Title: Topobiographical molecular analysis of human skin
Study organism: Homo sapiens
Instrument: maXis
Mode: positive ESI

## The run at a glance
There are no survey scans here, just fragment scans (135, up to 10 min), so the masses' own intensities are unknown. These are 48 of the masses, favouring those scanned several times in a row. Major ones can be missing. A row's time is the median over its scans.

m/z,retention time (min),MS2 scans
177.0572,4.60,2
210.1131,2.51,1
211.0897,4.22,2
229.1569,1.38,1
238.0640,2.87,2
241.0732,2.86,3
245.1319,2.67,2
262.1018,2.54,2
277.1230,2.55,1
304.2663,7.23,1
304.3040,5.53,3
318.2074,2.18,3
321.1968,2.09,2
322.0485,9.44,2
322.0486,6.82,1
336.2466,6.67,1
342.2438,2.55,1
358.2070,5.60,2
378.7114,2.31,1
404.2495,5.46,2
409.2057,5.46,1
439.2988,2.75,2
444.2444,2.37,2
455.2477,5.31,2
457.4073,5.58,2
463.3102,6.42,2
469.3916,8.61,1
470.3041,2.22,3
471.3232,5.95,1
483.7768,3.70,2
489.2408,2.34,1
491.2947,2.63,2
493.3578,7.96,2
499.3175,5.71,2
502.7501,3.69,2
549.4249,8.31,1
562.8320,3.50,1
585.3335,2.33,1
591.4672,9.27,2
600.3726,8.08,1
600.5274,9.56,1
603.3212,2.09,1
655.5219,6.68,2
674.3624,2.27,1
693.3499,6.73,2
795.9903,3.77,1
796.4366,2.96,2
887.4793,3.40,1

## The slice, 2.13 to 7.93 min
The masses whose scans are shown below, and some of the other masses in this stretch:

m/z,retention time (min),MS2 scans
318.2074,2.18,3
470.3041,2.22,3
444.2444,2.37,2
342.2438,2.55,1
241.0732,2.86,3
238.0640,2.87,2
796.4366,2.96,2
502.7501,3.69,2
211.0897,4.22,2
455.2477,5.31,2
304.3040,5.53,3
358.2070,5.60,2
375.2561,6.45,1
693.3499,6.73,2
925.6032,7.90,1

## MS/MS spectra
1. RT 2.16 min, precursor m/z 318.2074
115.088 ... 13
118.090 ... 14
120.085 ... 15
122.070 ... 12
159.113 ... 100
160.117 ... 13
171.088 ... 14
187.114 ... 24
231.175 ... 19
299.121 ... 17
Ion formula probably C19H28NO3+. Much of the strong signal is not assigned to this ion.

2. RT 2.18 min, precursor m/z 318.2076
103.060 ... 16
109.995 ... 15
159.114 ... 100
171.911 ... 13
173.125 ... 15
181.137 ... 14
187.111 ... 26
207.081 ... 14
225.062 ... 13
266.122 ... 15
Ion formula probably C19H28NO3+. Much of the strong signal is not assigned to this ion.

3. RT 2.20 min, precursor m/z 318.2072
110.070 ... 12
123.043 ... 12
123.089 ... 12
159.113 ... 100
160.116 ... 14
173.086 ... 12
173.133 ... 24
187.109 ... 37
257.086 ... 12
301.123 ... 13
Ion formula probably C19H28NO3+. Much of the strong signal is not assigned to this ion.

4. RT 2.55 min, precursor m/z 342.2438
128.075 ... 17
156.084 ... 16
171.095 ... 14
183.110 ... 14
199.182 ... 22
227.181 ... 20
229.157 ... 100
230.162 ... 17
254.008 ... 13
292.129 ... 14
Ion formula probably C22H32NO2+. Much of the strong signal is not assigned to this ion.

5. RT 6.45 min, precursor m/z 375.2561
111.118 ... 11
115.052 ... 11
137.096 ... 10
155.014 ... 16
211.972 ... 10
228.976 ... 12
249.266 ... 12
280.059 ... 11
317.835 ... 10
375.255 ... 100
Ion formula probably C23H35O4+. This scan alone may not settle the call.

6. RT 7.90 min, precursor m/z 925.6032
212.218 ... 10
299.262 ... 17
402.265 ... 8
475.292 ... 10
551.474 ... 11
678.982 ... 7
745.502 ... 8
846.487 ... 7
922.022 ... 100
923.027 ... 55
Ion formula probably C54H85O12+. Another ion of the same compound would help confirm this. Much of the strong signal is not assigned to this ion.

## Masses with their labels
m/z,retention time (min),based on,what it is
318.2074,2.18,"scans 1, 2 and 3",tentatively C19H28NO3+ (the spectrum may be mixed)
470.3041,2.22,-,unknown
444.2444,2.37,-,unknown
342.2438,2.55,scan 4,tentatively C22H32NO2+ (the spectrum may be mixed)
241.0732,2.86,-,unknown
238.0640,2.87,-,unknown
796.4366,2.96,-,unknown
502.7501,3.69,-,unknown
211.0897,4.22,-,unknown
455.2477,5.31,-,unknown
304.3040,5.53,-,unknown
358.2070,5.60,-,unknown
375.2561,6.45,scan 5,tentatively C23H35O4+
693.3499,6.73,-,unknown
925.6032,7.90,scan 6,tentatively C54H85O12+ (the spectrum may be mixed)